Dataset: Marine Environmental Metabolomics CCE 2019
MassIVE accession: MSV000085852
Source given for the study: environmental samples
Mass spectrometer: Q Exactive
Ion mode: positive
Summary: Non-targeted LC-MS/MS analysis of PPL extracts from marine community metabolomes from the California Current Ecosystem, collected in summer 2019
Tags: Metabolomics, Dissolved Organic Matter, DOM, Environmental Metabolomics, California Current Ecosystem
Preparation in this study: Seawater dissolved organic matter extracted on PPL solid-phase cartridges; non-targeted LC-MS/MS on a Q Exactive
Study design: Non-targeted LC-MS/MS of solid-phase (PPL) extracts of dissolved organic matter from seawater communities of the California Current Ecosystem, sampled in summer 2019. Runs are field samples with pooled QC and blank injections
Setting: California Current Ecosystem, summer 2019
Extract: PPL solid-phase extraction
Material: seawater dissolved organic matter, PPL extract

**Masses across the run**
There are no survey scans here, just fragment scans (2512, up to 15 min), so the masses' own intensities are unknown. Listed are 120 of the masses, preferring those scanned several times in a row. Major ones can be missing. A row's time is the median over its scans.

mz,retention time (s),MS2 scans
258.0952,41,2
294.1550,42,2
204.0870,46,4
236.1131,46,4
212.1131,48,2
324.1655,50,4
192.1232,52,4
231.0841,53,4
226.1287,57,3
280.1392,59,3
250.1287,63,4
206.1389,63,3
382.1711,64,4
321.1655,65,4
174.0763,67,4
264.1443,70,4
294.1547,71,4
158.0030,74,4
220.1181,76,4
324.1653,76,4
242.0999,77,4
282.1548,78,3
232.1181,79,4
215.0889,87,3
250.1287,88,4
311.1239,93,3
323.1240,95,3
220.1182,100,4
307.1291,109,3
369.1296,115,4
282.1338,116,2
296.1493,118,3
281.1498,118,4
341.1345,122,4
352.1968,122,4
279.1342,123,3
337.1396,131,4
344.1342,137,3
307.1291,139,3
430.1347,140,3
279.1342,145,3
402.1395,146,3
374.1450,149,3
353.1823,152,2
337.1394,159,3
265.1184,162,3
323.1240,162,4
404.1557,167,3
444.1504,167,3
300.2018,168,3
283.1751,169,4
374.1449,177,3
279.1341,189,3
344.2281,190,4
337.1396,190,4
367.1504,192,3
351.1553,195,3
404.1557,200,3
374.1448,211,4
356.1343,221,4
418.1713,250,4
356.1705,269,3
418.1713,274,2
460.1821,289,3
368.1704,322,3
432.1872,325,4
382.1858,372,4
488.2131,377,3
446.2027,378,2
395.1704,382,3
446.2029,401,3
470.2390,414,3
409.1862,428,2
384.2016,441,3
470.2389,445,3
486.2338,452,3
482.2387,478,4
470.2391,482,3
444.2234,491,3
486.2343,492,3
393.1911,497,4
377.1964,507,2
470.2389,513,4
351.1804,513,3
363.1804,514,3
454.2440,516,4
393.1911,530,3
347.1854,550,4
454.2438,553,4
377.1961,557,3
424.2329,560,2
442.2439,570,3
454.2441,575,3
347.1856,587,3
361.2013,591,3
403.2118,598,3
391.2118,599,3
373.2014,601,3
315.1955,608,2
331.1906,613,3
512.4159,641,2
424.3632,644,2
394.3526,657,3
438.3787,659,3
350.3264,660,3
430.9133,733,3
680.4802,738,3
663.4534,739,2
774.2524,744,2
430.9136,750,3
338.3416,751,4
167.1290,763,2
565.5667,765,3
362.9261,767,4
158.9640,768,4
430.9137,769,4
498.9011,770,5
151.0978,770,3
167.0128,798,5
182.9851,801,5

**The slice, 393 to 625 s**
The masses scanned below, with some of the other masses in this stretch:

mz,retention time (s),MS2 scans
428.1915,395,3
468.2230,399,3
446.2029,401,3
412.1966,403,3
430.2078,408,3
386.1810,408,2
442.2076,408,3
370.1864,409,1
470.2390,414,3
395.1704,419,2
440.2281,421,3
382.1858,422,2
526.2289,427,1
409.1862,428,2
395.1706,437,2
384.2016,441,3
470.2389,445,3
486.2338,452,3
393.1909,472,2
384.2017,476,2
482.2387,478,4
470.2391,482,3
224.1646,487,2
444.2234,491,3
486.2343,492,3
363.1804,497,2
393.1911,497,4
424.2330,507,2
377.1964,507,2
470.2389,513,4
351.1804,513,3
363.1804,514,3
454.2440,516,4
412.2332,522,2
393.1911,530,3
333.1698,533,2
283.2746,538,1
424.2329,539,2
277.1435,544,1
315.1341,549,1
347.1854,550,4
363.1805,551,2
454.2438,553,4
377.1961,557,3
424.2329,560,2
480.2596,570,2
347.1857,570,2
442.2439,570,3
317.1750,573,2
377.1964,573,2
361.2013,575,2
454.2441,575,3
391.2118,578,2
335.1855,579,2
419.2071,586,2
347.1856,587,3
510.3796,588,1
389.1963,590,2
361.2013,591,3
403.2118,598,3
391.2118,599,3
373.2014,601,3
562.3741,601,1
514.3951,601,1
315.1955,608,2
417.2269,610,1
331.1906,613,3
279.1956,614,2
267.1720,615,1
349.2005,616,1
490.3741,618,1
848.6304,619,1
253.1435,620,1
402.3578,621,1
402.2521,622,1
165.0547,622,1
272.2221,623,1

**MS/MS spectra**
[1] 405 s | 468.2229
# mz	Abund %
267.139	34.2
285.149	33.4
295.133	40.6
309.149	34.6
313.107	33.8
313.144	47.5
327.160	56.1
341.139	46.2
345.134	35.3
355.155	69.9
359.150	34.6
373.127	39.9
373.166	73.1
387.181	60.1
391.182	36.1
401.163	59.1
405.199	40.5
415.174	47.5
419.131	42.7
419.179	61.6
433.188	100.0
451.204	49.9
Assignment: Ion formula C23H34NO9+; adduct and structure open. (p = 1.00).
Peak formulas, by exact mass:
433.188 C23H29O8+
405.199 C18H31NO9+•
387.181 C22H27O6+
373.166 C21H25O6+
359.150 C20H23O6+
355.155 C21H23O5+
341.139 C20H21O5+
327.160 C20H23O4+
309.149 C20H21O3+
285.149 C18H21O3+

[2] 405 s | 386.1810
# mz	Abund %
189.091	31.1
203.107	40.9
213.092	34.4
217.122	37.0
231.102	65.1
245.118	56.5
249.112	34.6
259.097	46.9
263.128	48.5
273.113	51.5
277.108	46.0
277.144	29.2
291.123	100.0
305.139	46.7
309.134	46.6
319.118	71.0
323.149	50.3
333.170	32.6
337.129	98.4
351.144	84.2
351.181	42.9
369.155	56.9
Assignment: Ion C18H28NO8+, likely [M+NH4]+ of C18H24O8; structure open. (p = 0.98).
Peak formulas, by exact mass:
369.155 C18H25O8+
351.144 C18H23O7+
337.129 C17H21O7+
323.149 C17H23O6+
319.118 C17H19O6+
309.134 C16H21O6+
305.139 C17H21O5+
291.123 C16H19O5+
277.144 C16H21O4+
277.108 C15H17O5+
273.113 C16H17O4+
263.128 C15H19O4+
259.097 C15H15O4+
245.118 C15H17O3+
203.107 C13H15O2+
189.091 C12H13O2+

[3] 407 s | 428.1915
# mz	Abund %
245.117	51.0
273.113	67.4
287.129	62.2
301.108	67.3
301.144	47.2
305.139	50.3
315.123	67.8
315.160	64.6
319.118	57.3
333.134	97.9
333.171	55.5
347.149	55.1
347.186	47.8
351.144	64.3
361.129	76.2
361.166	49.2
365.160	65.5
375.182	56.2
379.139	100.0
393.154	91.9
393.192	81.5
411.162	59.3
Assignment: Ion C20H30NO9+, likely [M+NH4]+ of C20H26O9; structure open. (p = 0.99).
Peak formulas, by exact mass:
393.154 C20H25O8+
379.139 C19H23O8+
365.160 C19H25O7+
361.129 C19H21O7+
351.144 C18H23O7+
347.149 C19H23O6+
333.171 C19H25O5+
333.134 C18H21O6+
319.118 C17H19O6+
315.160 C19H23O4+
315.123 C18H19O5+
305.139 C17H21O5+
301.144 C18H21O4+
301.108 C17H17O5+
287.129 C17H19O4+
245.117 C15H17O3+

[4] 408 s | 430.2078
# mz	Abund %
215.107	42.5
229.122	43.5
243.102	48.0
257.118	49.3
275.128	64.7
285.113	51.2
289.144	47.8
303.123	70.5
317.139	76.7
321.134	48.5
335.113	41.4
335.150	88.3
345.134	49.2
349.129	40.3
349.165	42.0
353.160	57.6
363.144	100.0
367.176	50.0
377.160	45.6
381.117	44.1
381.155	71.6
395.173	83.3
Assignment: Ion C20H32NO9+, likely [M+NH4]+ of C20H28O9; structure open. (p = 0.99).
Peak formulas, by exact mass:
395.173 C20H27O8+
381.155 C19H25O8+
377.160 C20H25O7+
367.176 C19H27O7+
363.144 C19H23O7+
353.160 C18H25O7+
349.165 C19H25O6+
349.129 C18H21O7+
345.134 C19H21O6+
335.150 C18H23O6+
335.113 C17H19O7+
321.134 C17H21O6+
317.139 C18H21O5+
303.123 C17H19O5+
289.144 C17H21O4+
285.113 C17H17O4+
229.122 C15H17O2+
215.107 C14H15O2+

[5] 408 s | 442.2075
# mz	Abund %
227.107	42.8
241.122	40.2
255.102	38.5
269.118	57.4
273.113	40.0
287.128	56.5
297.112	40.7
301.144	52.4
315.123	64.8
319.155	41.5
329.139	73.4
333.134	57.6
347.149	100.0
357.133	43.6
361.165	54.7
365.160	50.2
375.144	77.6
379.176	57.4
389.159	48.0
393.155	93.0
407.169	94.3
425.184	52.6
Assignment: Ion C21H32NO9+, likely [M+NH4]+ of C21H28O9; structure open. (p = 0.99).
Peak formulas, by exact mass:
425.184 C21H29O9+
393.155 C20H25O8+
389.159 C21H25O7+
379.176 C20H27O7+
375.144 C20H23O7+
365.160 C19H25O7+
361.165 C20H25O6+
357.133 C20H21O6+
347.149 C19H23O6+
333.134 C18H21O6+
329.139 C19H21O5+
319.155 C18H23O5+
315.123 C18H19O5+
301.144 C18H21O4+
297.112 C18H17O4+
241.122 C16H17O2+
227.107 C15H15O2+

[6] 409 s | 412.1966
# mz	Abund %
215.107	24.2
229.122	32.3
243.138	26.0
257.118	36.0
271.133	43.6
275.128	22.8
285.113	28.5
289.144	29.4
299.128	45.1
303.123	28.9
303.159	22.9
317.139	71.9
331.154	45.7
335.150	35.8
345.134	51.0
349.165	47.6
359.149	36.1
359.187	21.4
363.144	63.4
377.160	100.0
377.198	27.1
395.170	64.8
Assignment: Ion C20H30NO8+, likely [M+NH4]+ of C20H26O8; structure open. (p = 0.99).
Peak formulas, by exact mass:
395.170 C20H27O8+
377.160 C20H25O7+
363.144 C19H23O7+
349.165 C19H25O6+
345.134 C19H21O6+
335.150 C18H23O6+
331.154 C19H23O5+
317.139 C18H21O5+
303.159 C18H23O4+
303.123 C17H19O5+
299.128 C18H19O4+
289.144 C17H21O4+
285.113 C17H17O4+
275.128 C16H19O4+
271.133 C17H19O3+
243.138 C16H19O2+
229.122 C15H17O2+
215.107 C14H15O2+

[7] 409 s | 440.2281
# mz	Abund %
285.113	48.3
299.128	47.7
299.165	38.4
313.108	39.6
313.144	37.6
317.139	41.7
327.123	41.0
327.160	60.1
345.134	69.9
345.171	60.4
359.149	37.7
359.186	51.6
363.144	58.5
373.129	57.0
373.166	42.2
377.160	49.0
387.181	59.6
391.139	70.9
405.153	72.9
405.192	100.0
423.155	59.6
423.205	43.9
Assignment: Ion formula C22H34NO8+; adduct and structure open. (p = 0.99).
Peak formulas, by exact mass:
405.192 C22H29O7+
387.181 C22H27O6+
377.160 C20H25O7+
373.166 C21H25O6+
363.144 C19H23O7+
359.186 C21H27O5+
345.171 C20H25O5+
345.134 C19H21O6+
327.160 C20H23O4+
327.123 C19H19O5+
313.144 C19H21O4+
299.165 C19H23O3+

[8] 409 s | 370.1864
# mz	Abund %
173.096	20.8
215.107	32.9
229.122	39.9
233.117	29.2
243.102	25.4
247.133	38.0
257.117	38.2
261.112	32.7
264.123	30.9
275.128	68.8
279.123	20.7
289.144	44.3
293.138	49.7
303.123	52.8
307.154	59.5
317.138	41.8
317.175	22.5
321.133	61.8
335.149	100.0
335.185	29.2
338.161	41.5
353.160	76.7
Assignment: Ion formula C18H28NO7+; adduct and structure open. (p = 1.00).
Peak formulas, by exact mass:
353.160 C18H25O7+
338.161 C17H24NO6+
335.149 C18H23O6+
321.133 C17H21O6+
317.138 C18H21O5+
307.154 C17H23O5+
303.123 C17H19O5+
293.138 C16H21O5+
289.144 C17H21O4+
279.123 C15H19O5+
275.128 C16H19O4+
264.123 C14H18NO4+
261.112 C15H17O4+
257.117 C16H17O3+
247.133 C15H19O3+
243.102 C15H15O3+
229.122 C15H17O2+
173.096 C12H13O+

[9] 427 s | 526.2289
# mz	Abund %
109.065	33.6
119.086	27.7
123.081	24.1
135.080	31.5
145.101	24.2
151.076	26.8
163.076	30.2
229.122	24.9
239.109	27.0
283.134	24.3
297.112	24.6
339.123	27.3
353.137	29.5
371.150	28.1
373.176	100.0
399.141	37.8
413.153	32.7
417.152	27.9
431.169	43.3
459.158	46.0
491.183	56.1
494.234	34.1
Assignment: Tentative composition C25H36NO11+. This scan alone may not settle the call. (p = 0.86).
Peak formulas, by exact mass:
373.176 C17H27NO8+•
283.134 C18H19O3+
239.109 C16H15O2+
163.076 C10H11O2+
151.076 C9H11O2+
145.101 C11H13+
135.080 C9H11O+
123.081 C8H11O+
119.086 C9H11+
109.065 C7H9O+

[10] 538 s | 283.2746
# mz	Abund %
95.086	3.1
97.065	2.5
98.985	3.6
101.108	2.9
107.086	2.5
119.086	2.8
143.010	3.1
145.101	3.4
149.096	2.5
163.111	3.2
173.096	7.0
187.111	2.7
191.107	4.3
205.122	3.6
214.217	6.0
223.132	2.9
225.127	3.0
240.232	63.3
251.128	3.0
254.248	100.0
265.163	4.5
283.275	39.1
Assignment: Ion formula C17H35N2O+; adduct and structure open. (p = 0.94).
Peak formulas, by exact mass:
283.275 C17H35N2O+ precursor
254.248 C16H32NO+
240.232 C15H30NO+
214.217 C13H28NO+

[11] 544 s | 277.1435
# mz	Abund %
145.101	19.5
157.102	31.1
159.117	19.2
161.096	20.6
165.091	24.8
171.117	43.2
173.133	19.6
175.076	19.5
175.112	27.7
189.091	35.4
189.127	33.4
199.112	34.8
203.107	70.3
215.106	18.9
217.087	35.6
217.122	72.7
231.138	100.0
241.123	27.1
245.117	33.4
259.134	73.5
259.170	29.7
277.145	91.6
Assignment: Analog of Psilostachyin B (C=C1C(=O)OC2C1CCC(C)=C1CCC(=O)OC12C); mass difference +14.0157, +CH2. Formula C16H20O4, [M+H]+. The scaffold is a hypothesis.
Peak formulas, by exact mass:
277.145 C16H21O4+ precursor
259.134 C16H19O3+
245.117 C15H17O3+
241.123 C16H17O2+
231.138 C15H19O2+
217.122 C14H17O2+
217.087 C13H13O3+
203.107 C13H15O2+
199.112 C14H15O+
189.127 C13H17O+
189.091 C12H13O2+
175.112 C12H15O+
175.076 C11H11O2+
171.117 C13H15+
161.096 C11H13O+
159.117 C12H15+
157.102 C12H13+
145.101 C11H13+

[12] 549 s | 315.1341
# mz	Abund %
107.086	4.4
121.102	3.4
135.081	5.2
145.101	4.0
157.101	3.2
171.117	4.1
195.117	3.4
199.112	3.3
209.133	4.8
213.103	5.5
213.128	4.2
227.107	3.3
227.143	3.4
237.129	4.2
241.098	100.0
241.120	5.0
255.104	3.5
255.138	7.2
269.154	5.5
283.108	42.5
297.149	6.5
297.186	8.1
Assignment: Ion C17H19N2O4+, likely [M+H]+ of C17H18N2O4; structure open. (p = 0.91).
Peak formulas, by exact mass:
283.108 C16H15N2O3+
241.098 C14H13N2O2+
213.128 C15H17O+
213.103 C13H13N2O+
209.133 C16H17+
171.117 C13H15+
135.081 C9H11O+
107.086 C8H11+

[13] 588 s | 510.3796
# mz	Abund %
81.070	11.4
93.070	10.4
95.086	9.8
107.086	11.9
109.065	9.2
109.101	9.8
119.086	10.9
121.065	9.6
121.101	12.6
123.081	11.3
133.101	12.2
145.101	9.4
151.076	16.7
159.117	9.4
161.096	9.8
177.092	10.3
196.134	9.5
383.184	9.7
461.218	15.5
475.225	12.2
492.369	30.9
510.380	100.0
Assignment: Tentative composition C29H52NO6+. (p = 0.80).
Peak formulas, by exact mass:
510.380 C29H52NO6+ precursor
492.369 C29H50NO5+
196.134 C11H18NO2+
177.092 C11H13O2+
161.096 C11H13O+
159.117 C12H15+
151.076 C9H11O2+
145.101 C11H13+
133.101 C10H13+
123.081 C8H11O+
121.101 C9H13+
121.065 C8H9O+
119.086 C9H11+
109.101 C8H13+
109.065 C7H9O+
107.086 C8H11+
95.086 C7H11+
93.070 C7H9+
81.070 C6H9+

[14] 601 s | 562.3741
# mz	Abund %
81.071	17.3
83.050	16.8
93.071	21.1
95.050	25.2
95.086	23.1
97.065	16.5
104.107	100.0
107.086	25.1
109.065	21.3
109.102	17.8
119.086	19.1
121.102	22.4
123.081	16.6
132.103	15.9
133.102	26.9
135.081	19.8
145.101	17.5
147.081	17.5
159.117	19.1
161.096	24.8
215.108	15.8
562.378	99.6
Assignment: Ion formula C32H52NO7+; adduct and structure open. (p = 0.95).
Peak formulas, by exact mass:
562.378 C32H52NO7+ precursor
215.108 C14H15O2+
161.096 C11H13O+
159.117 C12H15+
147.081 C10H11O+
145.101 C11H13+
135.081 C9H11O+
133.102 C10H13+
132.103 C6H14NO2+
123.081 C8H11O+
121.102 C9H13+
119.086 C9H11+
109.102 C8H13+
109.065 C7H9O+
107.086 C8H11+
104.107 C5H14NO+
97.065 C6H9O+
95.086 C7H11+
95.050 C6H7O+
93.071 C7H9+
83.050 C5H7O+
81.071 C6H9+

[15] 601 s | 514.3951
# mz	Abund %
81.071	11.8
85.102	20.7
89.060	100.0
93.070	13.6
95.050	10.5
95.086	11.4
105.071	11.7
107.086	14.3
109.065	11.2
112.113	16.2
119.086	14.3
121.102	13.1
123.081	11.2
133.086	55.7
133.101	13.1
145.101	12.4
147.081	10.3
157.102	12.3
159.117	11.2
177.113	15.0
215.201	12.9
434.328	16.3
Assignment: Ion C25H56NO9+, likely [M+NH4]+ of C25H52O9; structure open. (p = 0.95). Class: Organooxygen compounds.
Possible structures for C25H52O9 [M+NH4]+ (probability):
CCCCCCCCCOCCOCCOCCOCCOCCOCCOCCOCCO, p=0.27
something else, p=0.73
Peak formulas, by exact mass:
215.201 C13H27O2+
177.113 C8H17O4+
159.117 C12H15+
157.102 C12H13+
147.081 C10H11O+
145.101 C11H13+
133.101 C10H13+
133.086 C6H13O3+
123.081 C8H11O+
121.102 C9H13+
119.086 C9H11+
109.065 C7H9O+
107.086 C8H11+
105.071 C8H9+
95.086 C7H11+
95.050 C6H7O+
93.070 C7H9+
89.060 C4H9O2+
85.102 C6H13+
81.071 C6H9+

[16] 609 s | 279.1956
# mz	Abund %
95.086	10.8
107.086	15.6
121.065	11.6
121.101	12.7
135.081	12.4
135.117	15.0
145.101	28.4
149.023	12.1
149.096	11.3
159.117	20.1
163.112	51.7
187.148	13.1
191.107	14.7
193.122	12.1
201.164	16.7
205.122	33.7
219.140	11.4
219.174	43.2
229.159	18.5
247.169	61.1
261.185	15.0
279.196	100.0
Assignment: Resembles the [M+H]+ spectrum of Methyl jasmonate (CCC=CCC1C(=O)CCC1CC(=O)OC, m/z 225.1485); the precursor differs by +C4H6. That gives C17H26O3 ([M+H]+). The scaffold is a hypothesis.
Peak formulas, by exact mass:
279.196 C17H27O3+ precursor
261.185 C17H25O2+
247.169 C16H23O2+
229.159 C16H21O+
219.174 C15H23O+
219.140 C14H19O2+
205.122 C13H17O2+
201.164 C15H21+
193.122 C12H17O2+
191.107 C12H15O2+
187.148 C14H19+
163.112 C11H15O+
159.117 C12H15+
149.096 C10H13O+
145.101 C11H13+
135.117 C10H15+
121.101 C9H13+
107.086 C8H11+
95.086 C7H11+

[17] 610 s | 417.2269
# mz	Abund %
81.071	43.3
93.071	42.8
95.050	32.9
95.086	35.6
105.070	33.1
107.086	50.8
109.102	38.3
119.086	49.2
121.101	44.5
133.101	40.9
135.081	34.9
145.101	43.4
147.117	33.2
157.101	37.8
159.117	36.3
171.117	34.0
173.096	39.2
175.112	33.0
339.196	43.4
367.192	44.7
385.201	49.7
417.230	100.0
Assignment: Ion formula C24H33O6+; adduct and structure open. (p = 1.00).
Peak formulas, by exact mass:
417.230 C24H33O6+ precursor
385.201 C23H29O5+
367.192 C23H27O4+
339.196 C22H27O3+
175.112 C12H15O+
173.096 C12H13O+
171.117 C13H15+
159.117 C12H15+
157.101 C12H13+
147.117 C11H15+
145.101 C11H13+
135.081 C9H11O+
133.101 C10H13+
121.101 C9H13+
119.086 C9H11+
109.102 C8H13+
107.086 C8H11+
105.070 C8H9+
95.086 C7H11+
95.050 C6H7O+
93.071 C7H9+
81.071 C6H9+

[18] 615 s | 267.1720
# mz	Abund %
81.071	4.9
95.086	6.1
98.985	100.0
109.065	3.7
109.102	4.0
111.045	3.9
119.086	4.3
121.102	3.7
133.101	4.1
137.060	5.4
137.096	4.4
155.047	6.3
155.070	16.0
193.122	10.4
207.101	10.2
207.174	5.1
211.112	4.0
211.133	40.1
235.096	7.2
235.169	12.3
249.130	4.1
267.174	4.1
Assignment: [M+H]+ of C12H27O4P, probably Tributyl phosphate, CCCCOP(=O)(OCCCC)OCCCC. (p = 0.71).
Possible structures for C12H27O4P [M+H]+ (probability):
Tributyl phosphate, CCCCOP(=O)(OCCCC)OCCCC, p=0.71
Triisobutyl phosphate, CC(C)COP(=O)(OCC(C)C)OCC(C)C, p=0.06
tritert-butyl phosphate, CC(C)(C)OP(=O)(OC(C)(C)C)OC(C)(C)C, p=0.03
something else, p=0.20
Peak formulas, by exact mass:
267.174 C12H28O4P+ precursor
155.047 C4H12O4P+
137.096 C9H13O+
133.101 C10H13+
119.086 C9H11+
98.985 H4O4P+
95.086 C7H11+
81.071 C6H9+

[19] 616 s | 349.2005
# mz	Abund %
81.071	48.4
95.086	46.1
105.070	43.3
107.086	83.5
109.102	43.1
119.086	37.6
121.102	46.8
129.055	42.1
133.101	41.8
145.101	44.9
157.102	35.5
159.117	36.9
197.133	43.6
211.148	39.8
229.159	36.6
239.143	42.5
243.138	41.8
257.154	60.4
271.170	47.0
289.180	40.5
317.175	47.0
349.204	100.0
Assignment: Ion C20H29O5+, likely [M+H]+ of C20H28O5; structure open. (p = 0.70).
Peak formulas, by exact mass:
349.204 C20H29O5+ precursor
317.175 C19H25O4+
289.180 C18H25O3+
271.170 C18H23O2+
257.154 C17H21O2+
243.138 C16H19O2+
239.143 C17H19O+
229.159 C16H21O+
211.148 C16H19+
197.133 C15H17+
159.117 C12H15+
157.102 C12H13+
145.101 C11H13+
133.101 C10H13+
129.055 C6H9O3+
121.102 C9H13+
119.086 C9H11+
109.102 C8H13+
107.086 C8H11+
105.070 C8H9+
95.086 C7H11+
81.071 C6H9+

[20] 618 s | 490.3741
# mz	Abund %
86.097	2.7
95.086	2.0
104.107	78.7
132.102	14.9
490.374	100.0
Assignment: Likely LDGCC 16:0, CCCCCCCCCCCCCCCC(=O)OCC(O)COC(OCC[N+](C)(C)C)C(=O)[O-] or a close isomer (C26H51NO7, [M+H]+). (p = 0.83).
Peak formulas, by exact mass:
490.374 C26H52NO7+ precursor
132.102 C6H14NO2+
104.107 C5H14NO+

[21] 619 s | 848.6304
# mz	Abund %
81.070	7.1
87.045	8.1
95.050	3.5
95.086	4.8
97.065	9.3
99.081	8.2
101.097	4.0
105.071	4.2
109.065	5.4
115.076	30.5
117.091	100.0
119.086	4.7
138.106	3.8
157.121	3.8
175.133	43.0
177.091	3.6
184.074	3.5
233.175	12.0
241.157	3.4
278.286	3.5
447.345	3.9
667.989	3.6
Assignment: [M+NH4]+ of C42H86O15, probably CC(O)COC(C)COC(C)COC(C)COC(C)COC(C)COC(C)COC(C)COC(C)COC(C)COC(C)COC(C)COC(C)COC(C)CO. (p = 0.77).
Possible structures for C42H86O15 [M+NH4]+ (probability):
CC(O)COC(C)COC(C)COC(C)COC(C)COC(C)COC(C)COC(C)COC(C)COC(C)COC(C)COC(C)COC(C)COC(C)CO, p=0.77
something else, p=0.23
Peak formulas, by exact mass:
233.175 C12H25O4+
175.133 C9H19O3+
119.086 C9H11+
117.091 C6H13O2+
115.076 C6H11O2+
109.065 C7H9O+
105.071 C8H9+
101.097 C6H13O+
99.081 C6H11O+
97.065 C6H9O+
95.086 C7H11+
87.045 C4H7O2+
81.070 C6H9+

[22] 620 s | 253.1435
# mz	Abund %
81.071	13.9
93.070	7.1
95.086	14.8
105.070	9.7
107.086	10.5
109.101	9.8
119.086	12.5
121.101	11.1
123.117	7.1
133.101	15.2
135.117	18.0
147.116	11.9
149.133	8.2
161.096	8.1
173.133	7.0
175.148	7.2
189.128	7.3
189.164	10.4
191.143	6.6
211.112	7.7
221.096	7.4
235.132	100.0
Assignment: Ion C14H21O4+, likely [M+H]+ of C14H20O4; structure open.

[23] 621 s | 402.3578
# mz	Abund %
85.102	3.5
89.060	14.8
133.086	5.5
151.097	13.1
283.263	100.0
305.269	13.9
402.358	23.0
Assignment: Tentative composition C23H48NO4+. (p = 0.74).
Peak formulas, by exact mass:
402.358 C23H48NO4+ precursor
305.269 C17H37O4+
283.263 C18H35O2+
151.097 C6H15O4+

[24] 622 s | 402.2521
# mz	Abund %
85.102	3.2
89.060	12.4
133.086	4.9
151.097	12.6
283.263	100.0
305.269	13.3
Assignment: Tentative composition C17H40NO7S+. Some main peaks are unassigned, so the spectrum may be mixed.

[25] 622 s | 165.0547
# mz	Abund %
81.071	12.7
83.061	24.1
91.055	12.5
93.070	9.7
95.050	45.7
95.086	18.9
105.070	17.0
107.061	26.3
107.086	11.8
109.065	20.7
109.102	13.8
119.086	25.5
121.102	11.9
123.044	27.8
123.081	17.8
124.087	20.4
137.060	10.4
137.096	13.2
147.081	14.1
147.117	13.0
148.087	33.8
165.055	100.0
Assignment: Ion formula C9H9O3+; adduct and structure open.

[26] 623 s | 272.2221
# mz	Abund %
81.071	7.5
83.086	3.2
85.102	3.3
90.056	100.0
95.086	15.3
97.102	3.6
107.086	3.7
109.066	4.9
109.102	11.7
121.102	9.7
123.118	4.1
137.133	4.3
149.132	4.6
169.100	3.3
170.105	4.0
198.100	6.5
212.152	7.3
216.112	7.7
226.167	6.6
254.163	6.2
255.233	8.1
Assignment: Level 3: C15H29NO3 | [M+H]+ | CCCCCCCCCCCC(=O)NC(C)C(=O)O or isomer The spectrum does not separate it from N-Dodecanoyl-N-methylglycine.
Peak formulas, by exact mass:
137.133 C10H17+
123.118 C9H15+
121.102 C9H13+
109.102 C8H13+
109.066 C7H9O+
107.086 C8H11+
97.102 C7H13+
95.086 C7H11+
90.056 C3H8NO2+
85.102 C6H13+
83.086 C6H11+
81.071 C6H9+

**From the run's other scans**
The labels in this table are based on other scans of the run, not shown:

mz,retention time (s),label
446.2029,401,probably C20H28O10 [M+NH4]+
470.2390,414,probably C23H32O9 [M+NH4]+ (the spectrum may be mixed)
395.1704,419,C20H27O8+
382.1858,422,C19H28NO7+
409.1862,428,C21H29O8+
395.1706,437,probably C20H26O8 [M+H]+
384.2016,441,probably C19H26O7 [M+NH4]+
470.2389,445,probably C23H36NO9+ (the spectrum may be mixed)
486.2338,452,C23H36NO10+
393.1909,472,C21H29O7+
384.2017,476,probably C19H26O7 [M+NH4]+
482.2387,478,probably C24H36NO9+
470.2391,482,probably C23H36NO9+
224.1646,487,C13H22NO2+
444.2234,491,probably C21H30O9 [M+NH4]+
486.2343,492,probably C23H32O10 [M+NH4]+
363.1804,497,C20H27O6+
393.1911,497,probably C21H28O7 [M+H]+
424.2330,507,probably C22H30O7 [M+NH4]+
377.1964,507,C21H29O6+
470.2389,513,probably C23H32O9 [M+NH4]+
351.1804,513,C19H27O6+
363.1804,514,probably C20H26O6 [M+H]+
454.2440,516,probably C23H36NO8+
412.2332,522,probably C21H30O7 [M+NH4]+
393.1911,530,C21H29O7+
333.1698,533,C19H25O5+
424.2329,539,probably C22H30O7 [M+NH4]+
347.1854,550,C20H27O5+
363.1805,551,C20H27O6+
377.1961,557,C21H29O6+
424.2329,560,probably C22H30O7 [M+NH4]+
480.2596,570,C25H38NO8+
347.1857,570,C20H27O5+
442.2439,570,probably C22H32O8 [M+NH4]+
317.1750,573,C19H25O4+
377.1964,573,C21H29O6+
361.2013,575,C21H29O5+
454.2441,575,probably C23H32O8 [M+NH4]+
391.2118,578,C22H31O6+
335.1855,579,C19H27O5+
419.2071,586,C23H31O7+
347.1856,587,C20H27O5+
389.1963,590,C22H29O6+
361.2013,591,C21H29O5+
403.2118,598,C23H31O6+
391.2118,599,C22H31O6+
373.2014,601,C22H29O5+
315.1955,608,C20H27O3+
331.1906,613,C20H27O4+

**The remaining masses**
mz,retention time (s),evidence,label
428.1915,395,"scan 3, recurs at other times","probably C20H26O9 [M+NH4]+ (perhaps background, or a peak's tail)"
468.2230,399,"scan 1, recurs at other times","C23H34NO9+ (perhaps background, or a peak's tail)"
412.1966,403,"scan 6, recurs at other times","probably C20H26O8 [M+NH4]+ (perhaps background, or a peak's tail)"
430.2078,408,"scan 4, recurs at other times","probably C20H28O9 [M+NH4]+ (perhaps background, or a peak's tail)"
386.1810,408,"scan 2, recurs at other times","probably C18H24O8 [M+NH4]+ (perhaps background, or a peak's tail)"
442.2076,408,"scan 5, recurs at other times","probably C21H28O9 [M+NH4]+ (perhaps background, or a peak's tail)"
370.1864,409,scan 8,C18H28NO7+
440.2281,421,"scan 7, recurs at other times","C22H34NO8+ (perhaps background, or a peak's tail)"
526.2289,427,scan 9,tentatively C25H36NO11+
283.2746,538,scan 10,C17H35N2O+
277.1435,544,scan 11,probably C16H20O4 [M+H]+
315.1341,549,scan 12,probably C17H18N2O4 [M+H]+
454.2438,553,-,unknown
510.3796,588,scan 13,tentatively C29H52NO6+
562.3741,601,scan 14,C32H52NO7+
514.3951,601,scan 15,probably C25H52O9 [M+NH4]+
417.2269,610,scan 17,C24H33O6+
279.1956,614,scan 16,probably C17H26O3 [M+H]+
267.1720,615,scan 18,"likely Tributyl phosphate, C12H27O4P [M+H]+, usually a lab contaminant"
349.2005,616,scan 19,probably C20H28O5 [M+H]+
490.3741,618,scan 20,"likely LDGCC 16:0 or an isomer, C26H51NO7 [M+H]+"
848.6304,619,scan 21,"likely CC(O)COC(C)COC(C)COC(C)COC(C)COC(C)COC(C)COC(C)COC(C)COC(C)COC(C)COC(C)COC(C)COC(C)CO, C42H86O15 [M+NH4]+, usually a lab contaminant"
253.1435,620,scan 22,probably C14H20O4 [M+H]+
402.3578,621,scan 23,tentatively C23H48NO4+
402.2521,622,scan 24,tentatively C17H40NO7S+ (the spectrum may be mixed)
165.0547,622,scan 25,probably C9H9O3+
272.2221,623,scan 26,"tentatively CCCCCCCCCCCC(=O)NC(C)C(=O)O or an isomer, C15H29NO3 [M+H]+"